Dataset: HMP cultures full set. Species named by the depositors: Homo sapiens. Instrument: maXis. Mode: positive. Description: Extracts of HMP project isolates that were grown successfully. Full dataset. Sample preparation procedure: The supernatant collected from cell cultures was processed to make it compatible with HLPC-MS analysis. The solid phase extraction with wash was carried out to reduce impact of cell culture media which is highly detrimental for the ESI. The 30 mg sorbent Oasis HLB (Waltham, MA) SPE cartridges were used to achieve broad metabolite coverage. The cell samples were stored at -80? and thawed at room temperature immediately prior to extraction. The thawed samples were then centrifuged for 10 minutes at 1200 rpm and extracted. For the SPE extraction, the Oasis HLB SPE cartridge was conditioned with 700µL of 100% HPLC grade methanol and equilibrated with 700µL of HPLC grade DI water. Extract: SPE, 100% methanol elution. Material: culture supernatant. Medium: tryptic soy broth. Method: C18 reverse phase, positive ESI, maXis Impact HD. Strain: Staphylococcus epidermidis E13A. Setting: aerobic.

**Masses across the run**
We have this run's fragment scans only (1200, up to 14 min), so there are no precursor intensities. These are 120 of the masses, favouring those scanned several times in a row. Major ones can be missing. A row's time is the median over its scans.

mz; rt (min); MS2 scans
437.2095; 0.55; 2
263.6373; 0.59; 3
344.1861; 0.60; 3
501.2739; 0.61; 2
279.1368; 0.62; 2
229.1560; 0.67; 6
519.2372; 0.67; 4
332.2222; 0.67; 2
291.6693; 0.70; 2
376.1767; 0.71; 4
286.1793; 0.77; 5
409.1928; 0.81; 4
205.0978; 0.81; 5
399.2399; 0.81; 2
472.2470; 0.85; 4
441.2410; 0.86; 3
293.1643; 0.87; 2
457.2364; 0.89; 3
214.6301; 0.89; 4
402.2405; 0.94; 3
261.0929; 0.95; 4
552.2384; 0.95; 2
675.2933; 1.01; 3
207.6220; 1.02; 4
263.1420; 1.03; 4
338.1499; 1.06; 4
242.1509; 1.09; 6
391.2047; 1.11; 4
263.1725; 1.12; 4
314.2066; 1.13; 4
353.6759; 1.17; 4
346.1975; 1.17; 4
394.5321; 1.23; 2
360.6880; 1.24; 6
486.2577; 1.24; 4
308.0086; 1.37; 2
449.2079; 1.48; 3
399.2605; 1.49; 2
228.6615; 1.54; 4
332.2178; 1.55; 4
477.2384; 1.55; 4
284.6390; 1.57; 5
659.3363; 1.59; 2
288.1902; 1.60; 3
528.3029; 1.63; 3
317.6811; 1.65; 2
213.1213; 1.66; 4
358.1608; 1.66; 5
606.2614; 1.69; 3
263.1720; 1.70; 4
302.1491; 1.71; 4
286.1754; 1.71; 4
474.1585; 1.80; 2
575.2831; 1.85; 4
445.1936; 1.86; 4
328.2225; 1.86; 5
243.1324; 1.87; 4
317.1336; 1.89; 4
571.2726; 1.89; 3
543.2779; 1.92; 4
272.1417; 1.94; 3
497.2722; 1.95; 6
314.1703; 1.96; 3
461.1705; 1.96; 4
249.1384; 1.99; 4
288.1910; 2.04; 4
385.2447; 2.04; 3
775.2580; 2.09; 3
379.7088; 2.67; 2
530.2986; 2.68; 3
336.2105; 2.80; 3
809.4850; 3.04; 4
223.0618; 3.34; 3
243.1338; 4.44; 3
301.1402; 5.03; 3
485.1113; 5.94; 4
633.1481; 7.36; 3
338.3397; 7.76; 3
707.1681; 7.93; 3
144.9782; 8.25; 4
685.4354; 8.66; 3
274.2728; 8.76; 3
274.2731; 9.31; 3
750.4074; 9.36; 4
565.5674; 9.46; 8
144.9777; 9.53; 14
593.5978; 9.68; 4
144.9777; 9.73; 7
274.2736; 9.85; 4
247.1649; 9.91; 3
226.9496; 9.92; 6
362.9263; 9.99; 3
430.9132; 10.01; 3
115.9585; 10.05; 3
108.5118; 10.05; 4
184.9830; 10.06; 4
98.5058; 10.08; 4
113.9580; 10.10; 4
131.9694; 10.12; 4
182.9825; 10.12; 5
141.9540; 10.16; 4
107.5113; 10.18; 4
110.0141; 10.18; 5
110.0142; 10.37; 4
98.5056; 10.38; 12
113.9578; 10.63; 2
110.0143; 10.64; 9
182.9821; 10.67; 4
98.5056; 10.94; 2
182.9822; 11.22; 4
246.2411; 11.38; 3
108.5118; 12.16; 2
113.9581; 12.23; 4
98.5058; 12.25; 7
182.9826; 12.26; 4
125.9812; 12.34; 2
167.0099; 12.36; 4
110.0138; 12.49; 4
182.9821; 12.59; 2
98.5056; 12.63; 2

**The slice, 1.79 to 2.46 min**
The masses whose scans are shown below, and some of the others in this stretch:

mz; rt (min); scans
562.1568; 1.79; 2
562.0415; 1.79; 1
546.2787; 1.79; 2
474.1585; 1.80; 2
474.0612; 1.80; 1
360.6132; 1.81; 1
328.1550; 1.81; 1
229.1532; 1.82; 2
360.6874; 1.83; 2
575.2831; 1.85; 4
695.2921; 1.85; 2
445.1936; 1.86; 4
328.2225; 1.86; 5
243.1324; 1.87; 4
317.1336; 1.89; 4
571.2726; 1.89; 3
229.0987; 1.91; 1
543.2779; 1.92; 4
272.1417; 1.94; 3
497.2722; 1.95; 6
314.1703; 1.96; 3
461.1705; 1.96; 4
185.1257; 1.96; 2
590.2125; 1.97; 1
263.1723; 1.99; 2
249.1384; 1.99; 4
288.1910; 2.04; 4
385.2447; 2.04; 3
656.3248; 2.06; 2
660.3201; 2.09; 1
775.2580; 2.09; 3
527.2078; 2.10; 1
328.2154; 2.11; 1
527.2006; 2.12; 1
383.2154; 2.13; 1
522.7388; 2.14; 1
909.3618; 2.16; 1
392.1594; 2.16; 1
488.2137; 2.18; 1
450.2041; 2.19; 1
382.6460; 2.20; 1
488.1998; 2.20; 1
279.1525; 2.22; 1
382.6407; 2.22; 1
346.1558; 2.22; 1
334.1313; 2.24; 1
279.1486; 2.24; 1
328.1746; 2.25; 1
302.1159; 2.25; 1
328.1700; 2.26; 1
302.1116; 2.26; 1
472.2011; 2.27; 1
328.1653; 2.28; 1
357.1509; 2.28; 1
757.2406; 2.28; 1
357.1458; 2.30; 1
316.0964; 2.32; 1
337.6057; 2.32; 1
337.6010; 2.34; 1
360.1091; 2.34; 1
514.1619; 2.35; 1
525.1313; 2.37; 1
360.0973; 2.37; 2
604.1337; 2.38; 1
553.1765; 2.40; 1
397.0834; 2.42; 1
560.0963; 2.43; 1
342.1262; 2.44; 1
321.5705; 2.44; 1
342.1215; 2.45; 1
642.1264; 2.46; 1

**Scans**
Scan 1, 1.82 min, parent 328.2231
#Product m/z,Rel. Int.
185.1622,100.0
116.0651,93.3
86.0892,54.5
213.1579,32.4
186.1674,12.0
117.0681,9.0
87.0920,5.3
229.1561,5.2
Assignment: The ion is C16H30N3O4+. A better scan would help confirm this. Much of the strong signal is not assigned to this ion.

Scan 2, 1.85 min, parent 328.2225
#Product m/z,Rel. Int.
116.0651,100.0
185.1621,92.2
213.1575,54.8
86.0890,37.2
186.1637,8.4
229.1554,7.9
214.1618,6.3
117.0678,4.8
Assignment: The ion is C16H30N3O4+. A better scan would help confirm this.

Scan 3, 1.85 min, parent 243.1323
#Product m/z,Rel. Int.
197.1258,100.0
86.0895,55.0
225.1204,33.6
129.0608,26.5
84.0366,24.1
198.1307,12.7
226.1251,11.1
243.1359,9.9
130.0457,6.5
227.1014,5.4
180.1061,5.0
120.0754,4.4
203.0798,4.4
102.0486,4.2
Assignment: The ion is C11H19N2O4+. A better scan would help confirm this.

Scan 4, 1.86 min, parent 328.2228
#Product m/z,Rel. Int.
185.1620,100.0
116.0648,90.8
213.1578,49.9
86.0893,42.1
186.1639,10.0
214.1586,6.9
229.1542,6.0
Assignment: The ion is C16H30N3O4+. A better scan would help confirm this.

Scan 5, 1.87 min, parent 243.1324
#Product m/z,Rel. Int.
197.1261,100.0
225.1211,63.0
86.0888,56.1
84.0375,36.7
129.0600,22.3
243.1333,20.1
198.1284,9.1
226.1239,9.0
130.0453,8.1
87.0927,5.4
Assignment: The ion is C11H19N2O4+. A better scan would help confirm this.

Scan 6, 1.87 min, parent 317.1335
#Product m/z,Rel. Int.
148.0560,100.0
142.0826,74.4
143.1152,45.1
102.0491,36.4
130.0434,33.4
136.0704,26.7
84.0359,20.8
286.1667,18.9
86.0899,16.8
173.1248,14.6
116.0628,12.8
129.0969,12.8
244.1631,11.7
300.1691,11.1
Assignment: Tentative composition C13H21N2O7+. The call may need more than this one scan. Much of the strong signal is not assigned to this ion.

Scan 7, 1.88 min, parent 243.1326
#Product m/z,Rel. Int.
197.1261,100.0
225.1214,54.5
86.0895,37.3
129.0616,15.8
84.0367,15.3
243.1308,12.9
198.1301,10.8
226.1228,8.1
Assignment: The ion is C11H19N2O4+. A better scan would help confirm this.

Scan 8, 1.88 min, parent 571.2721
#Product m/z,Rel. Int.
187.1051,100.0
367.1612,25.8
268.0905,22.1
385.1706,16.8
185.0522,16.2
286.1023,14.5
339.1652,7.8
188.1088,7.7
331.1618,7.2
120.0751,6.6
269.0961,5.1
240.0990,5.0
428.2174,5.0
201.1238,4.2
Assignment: C24H39N6O10+; most likely C24H38N6O10 as [M+H]+. No structure assigned. A better scan would help confirm this.
Fragment ions: 201.1238 C9H17N2O3+; 286.1023 C11H16N3O6+; 385.1706 C16H25N4O7+; 428.2174 C23H30N3O5+

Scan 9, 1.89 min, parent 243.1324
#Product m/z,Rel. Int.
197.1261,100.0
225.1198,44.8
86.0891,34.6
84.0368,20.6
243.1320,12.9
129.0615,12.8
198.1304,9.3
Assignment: Tentative composition C11H19N2O4+. A better scan would help confirm this.

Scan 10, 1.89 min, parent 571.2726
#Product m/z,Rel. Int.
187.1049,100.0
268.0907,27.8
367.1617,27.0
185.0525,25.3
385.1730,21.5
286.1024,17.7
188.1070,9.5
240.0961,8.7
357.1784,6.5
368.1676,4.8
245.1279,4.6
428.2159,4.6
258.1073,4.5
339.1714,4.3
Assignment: C24H39N6O10+; most likely C24H38N6O10 as [M+H]+. No structure assigned. A better scan would help confirm this.
Fragment ions: 240.0961 C10H14N3O4+; 245.1279 C14H17N2O2+; 258.1073 C10H16N3O5+; 286.1024 C11H16N3O6+

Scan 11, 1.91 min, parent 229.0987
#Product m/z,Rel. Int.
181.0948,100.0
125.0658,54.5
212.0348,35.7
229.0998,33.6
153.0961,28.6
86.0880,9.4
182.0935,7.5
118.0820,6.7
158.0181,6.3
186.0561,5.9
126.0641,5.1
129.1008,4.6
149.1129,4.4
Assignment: The ion is C10H17N2O2S+. A better scan would help confirm this. Much of the strong signal is not assigned to this ion.

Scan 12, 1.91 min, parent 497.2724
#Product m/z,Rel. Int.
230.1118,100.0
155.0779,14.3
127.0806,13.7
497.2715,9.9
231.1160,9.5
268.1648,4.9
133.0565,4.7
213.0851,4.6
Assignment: Tentatively CCC(C)C(NC(=O)C1CCCN1C(=O)CN)C(=O)N1CCCC1C(=O)NC(CC(N)=O)C(=O)O or a related isomer (C22H36N6O7, [M+H]+).
Fragment ions: 230.1118 C9H16N3O4+; 268.1648 C13H22N3O3+; 497.2715 precursor

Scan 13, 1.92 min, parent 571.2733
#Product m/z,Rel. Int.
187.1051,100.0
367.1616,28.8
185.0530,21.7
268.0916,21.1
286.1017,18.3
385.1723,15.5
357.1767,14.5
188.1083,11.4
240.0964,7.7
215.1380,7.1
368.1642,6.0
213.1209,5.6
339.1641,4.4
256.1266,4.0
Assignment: C24H39N6O10+; most likely C24H38N6O10 as [M+H]+. No structure assigned. A better scan would help confirm this.
Fragment ions: 215.1380 C10H19N2O3+; 240.0964 C10H14N3O4+; 268.0916 C11H14N3O5+; 286.1017 C11H16N3O6+

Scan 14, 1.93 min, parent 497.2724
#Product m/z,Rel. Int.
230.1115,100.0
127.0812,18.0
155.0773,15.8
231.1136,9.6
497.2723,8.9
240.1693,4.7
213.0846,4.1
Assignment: Tentatively CCC(C)C(NC(=O)C1CCCN1C(=O)CN)C(=O)N1CCCC1C(=O)NC(CC(N)=O)C(=O)O or a related isomer (C22H36N6O7, [M+H]+).
Fragment ions: 240.1693 C12H22N3O2+; 497.2723 precursor

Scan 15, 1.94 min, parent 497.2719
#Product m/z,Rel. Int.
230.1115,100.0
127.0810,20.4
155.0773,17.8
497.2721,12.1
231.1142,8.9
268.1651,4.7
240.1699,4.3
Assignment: Tentatively CCC(C)C(NC(=O)C1CCCN1C(=O)CN)C(=O)N1CCCC1C(=O)NC(CC(N)=O)C(=O)O or a related isomer (C22H36N6O7, [M+H]+).
Fragment ions: 240.1699 C12H22N3O2+; 268.1651 C13H22N3O3+; 497.2721 precursor

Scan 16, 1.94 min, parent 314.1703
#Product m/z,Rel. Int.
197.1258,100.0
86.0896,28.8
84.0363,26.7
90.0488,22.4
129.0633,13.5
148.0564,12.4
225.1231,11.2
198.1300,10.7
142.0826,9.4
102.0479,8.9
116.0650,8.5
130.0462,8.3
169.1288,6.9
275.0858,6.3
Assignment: C14H24N3O5+; most likely C14H23N3O5 as [M+H]+. No structure assigned.

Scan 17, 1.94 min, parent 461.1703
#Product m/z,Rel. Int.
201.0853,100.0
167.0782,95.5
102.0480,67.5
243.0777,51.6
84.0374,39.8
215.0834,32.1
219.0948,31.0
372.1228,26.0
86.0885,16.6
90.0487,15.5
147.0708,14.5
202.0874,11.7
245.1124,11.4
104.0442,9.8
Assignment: C18H29N4O8S+; most likely C18H28N4O8S as [M+H]+. No structure assigned.
Fragment ions: 201.0853 C8H13N2O4+; 219.0948 C12H15N2S+; 243.0777 C10H15N2O3S+; 245.1124 C10H17N2O5+; 372.1228 C15H22N3O6S+ (C3H7NO2 lost)
Chance of each structure for C18H28N4O8S [M+H]+: CSCCC(NC(=O)C1CCC(=O)N1)C(=O)NC(CCC(=O)O)C(=O)NC(C)C(=O)O (in silico) (21%); not listed (79%)

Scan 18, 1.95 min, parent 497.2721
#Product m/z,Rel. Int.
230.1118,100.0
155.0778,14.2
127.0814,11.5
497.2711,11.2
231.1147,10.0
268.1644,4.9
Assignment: Tentatively CCC(C)C(NC(=O)C1CCCN1C(=O)CN)C(=O)N1CCCC1C(=O)NC(CC(N)=O)C(=O)O or a related isomer (C22H36N6O7, [M+H]+).
Fragment ions: 230.1118 C9H16N3O4+; 268.1644 C13H22N3O3+; 497.2711 precursor

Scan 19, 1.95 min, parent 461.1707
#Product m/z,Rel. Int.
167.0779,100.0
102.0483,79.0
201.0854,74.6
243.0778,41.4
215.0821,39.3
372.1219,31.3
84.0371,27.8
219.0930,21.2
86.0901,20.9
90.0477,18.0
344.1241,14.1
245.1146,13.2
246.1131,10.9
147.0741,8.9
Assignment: C18H29N4O8S+; most likely C18H28N4O8S as [M+H]+. No structure assigned.
Fragment ions: 201.0854 C8H13N2O4+; 215.0821 C12H11N2O2+; 219.0930 C12H15N2S+; 243.0778 C10H15N2O3S+; 246.1131 C14H16NO3+; 372.1219 C15H22N3O6S+ (C3H7NO2 lost)
Chance of each structure for C18H28N4O8S [M+H]+: CSCCC(NC(=O)C1CCC(=O)N1)C(=O)NC(CCC(=O)O)C(=O)NC(C)C(=O)O (in silico) (21%); not listed (79%)

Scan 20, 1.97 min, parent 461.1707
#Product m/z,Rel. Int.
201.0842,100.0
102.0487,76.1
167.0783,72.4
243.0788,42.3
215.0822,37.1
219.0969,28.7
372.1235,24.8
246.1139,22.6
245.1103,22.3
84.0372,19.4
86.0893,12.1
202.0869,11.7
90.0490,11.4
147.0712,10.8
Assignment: C18H29N4O8S+; most likely C18H28N4O8S as [M+H]+. No structure assigned.
Fragment ions: 215.0822 C12H11N2O2+; 219.0969 C8H15N2O5+
Chance of each structure for C18H28N4O8S [M+H]+: CSCCC(NC(=O)C1CCC(=O)N1)C(=O)NC(CCC(=O)O)C(=O)NC(C)C(=O)O (in silico) (21%); not listed (79%)

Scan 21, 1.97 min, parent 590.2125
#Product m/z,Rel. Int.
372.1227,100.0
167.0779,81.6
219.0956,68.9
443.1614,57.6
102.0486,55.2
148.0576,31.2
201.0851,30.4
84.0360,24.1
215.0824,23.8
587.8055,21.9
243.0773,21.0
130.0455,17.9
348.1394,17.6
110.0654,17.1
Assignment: C23H36N5O11S+; most likely C23H35N5O11S as [M+H]+. No structure assigned.
Chance of each structure for C23H35N5O11S [M+H]+: CSCCC(NC(=O)C1CCC(=O)N1)C(=O)NC(CCC(=O)O)C(=O)NC(C)C(=O)NC(CCC(=O)O)C(=O)O (in silico) (21%); not listed (79%)

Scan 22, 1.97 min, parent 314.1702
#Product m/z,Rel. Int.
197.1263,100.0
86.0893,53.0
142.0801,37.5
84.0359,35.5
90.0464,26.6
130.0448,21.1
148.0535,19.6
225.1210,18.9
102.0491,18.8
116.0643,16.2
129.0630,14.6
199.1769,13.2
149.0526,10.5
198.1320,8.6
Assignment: C14H24N3O5+; most likely C14H23N3O5 as [M+H]+. No structure assigned. Much of the strong signal is not assigned to this ion.

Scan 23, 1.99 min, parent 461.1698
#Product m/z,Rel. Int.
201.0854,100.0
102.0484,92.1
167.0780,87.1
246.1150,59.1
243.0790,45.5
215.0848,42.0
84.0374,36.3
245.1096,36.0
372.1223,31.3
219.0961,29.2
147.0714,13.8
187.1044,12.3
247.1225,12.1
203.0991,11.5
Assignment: C18H29N4O8S+; most likely C18H28N4O8S as [M+H]+. No structure assigned.
Fragment ions: 201.0854 C8H13N2O4+; 246.1150 C11H20NO3S+; 372.1223 C15H22N3O6S+ (C3H7NO2 lost)
Chance of each structure for C18H28N4O8S [M+H]+: CSCCC(NC(=O)C1CCC(=O)N1)C(=O)NC(CCC(=O)O)C(=O)NC(C)C(=O)O (in silico) (21%); not listed (79%)

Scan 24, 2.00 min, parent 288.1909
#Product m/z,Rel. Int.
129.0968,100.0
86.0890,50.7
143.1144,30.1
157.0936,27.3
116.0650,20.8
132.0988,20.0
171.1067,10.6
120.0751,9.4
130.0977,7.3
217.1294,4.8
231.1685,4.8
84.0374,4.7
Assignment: Tentative composition C13H26N3O4+. A better scan would help confirm this. Much of the strong signal is not assigned to this ion.

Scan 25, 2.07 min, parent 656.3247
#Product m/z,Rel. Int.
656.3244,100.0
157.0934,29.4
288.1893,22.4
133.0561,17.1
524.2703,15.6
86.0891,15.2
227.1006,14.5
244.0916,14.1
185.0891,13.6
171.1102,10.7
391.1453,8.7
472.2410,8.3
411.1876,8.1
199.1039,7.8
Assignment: C28H46N7O11+; most likely C28H45N7O11 as [M+H]+. No structure assigned.
Fragment ions: 185.0891 C6H11N5O2+•; 199.1039 C4H15N4O5+; 391.1453 C14H23N4O9+; 524.2703 C24H38N5O8+; 656.3244 precursor
Chance of each structure for C28H45N7O11 [M+H]+: CCC(C)C(NC(=O)C(CCC(=O)O)NC(=O)C1CCCN1C(=O)C1CCCN1C(=O)C(N)CO)C(=O)NC(CC(N)=O)C(=O)O (17%); not listed (83%)

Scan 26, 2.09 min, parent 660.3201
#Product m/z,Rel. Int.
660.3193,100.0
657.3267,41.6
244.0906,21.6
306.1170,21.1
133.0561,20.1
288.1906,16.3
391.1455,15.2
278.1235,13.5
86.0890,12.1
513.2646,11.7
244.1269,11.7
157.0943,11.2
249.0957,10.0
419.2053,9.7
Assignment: C27H46N7O12+; most likely C27H45N7O12 as [M+H]+. No structure assigned.
Fragment ions: 391.1455 C14H23N4O9+; 660.3193 precursor

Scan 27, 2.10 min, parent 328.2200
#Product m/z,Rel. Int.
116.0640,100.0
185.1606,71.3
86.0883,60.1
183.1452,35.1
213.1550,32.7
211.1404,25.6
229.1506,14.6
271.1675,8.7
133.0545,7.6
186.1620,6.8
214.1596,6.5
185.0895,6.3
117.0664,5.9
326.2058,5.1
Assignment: Tentative composition C16H30N3O4+. A better scan would help confirm this. Much of the strong signal is not assigned to this ion.

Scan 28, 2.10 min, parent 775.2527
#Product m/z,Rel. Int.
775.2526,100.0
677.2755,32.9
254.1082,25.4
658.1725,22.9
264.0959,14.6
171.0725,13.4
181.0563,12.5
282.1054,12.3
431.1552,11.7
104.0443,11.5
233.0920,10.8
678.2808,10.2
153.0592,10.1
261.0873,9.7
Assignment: Mass differences fit H3PO4 to 677.2755.

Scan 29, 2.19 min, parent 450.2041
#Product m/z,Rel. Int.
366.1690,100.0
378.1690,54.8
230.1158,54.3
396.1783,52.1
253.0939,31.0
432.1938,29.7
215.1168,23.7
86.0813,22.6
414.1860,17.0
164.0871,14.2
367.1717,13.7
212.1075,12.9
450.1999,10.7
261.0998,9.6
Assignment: Mass differences fit H2O to 432.1938. Tentative formulas, best first: C22H29FN3O6+ 0.10.

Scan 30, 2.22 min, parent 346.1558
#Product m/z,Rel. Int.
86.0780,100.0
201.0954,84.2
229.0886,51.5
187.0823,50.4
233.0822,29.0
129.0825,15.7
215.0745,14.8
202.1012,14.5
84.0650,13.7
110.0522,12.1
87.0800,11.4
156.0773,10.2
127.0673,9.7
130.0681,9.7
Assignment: Not annotated.

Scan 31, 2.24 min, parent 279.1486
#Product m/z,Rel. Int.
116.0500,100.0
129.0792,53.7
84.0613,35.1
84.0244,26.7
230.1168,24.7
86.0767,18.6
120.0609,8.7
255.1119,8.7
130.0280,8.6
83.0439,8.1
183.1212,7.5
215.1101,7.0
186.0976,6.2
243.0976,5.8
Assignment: C18H19N2O+; most likely C18H18N2O as [M+H]+. No structure assigned. Much of the strong signal is not assigned to this ion.

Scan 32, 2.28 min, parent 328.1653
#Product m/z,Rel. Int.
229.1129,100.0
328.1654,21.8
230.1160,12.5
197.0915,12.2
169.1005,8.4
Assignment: Small ions: 169.1005 C13H13+. Tentative formulas, best first: C16H21F3N3O+ 0.83. If right, neutral C16H20F3N3O, [M+H]+.

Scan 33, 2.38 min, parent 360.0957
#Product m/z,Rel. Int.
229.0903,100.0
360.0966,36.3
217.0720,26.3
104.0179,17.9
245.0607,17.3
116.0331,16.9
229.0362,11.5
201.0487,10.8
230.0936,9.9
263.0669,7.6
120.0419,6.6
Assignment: Small ions: 116.0331 C4H6NO3+.

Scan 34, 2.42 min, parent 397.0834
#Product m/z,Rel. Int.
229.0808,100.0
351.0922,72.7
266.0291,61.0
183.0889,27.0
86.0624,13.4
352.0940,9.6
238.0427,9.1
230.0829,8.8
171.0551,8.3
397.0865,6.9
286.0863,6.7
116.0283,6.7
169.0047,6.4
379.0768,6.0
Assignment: Tentative formulas, best first: C18H16F3N2O3S+ 0.44.

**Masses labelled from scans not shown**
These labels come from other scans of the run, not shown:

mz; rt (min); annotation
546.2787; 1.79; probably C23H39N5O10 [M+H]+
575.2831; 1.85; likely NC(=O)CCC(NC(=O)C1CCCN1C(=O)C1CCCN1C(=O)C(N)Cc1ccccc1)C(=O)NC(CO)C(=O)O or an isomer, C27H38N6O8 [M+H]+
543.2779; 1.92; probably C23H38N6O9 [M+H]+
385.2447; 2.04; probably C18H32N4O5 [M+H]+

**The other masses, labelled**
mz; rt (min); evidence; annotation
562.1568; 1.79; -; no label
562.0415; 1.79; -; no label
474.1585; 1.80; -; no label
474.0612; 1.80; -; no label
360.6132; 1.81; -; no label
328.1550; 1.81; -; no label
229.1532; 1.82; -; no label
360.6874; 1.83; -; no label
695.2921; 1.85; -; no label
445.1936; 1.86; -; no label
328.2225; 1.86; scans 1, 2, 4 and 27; probably C16H30N3O4+ (the spectrum may be mixed)
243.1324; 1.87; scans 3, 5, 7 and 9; probably C11H19N2O4+
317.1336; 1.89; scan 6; tentatively C13H21N2O7+ (the spectrum may be mixed)
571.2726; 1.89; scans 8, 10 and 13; probably C24H38N6O10 [M+H]+
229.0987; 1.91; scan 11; probably C10H17N2O2S+ (the spectrum may be mixed)
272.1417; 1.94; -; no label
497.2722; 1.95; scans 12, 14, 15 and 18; tentatively CCC(C)C(NC(=O)C1CCCN1C(=O)CN)C(=O)N1CCCC1C(=O)NC(CC(N)=O)C(=O)O or an isomer, C22H36N6O7 [M+H]+
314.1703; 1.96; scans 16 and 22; probably C14H23N3O5 [M+H]+
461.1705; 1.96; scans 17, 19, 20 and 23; probably C18H28N4O8S [M+H]+
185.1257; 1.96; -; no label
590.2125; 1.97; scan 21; probably C23H35N5O11S [M+H]+
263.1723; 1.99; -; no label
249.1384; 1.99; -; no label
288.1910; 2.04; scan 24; tentatively C13H26N3O4+ (the spectrum may be mixed)
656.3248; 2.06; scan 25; probably C28H45N7O11 [M+H]+
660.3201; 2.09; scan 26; probably C27H45N7O12 [M+H]+
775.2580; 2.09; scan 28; no label
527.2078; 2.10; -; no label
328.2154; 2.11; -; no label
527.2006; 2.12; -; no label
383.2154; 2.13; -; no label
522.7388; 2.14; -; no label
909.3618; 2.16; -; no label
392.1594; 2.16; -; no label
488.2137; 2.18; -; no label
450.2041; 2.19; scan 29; no label
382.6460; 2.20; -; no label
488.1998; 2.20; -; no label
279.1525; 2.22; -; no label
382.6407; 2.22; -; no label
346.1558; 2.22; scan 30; no label
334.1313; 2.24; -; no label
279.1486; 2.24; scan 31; probably C18H18N2O [M+H]+ (the spectrum may be mixed)
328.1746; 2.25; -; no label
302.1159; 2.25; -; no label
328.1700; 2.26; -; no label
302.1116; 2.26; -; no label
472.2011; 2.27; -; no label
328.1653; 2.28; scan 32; no label
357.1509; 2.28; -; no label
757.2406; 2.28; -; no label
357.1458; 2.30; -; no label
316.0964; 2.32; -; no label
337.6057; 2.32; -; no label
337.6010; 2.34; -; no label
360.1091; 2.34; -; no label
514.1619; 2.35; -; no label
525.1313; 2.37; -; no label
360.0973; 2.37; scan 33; no label
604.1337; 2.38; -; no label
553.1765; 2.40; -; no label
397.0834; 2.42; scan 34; no label
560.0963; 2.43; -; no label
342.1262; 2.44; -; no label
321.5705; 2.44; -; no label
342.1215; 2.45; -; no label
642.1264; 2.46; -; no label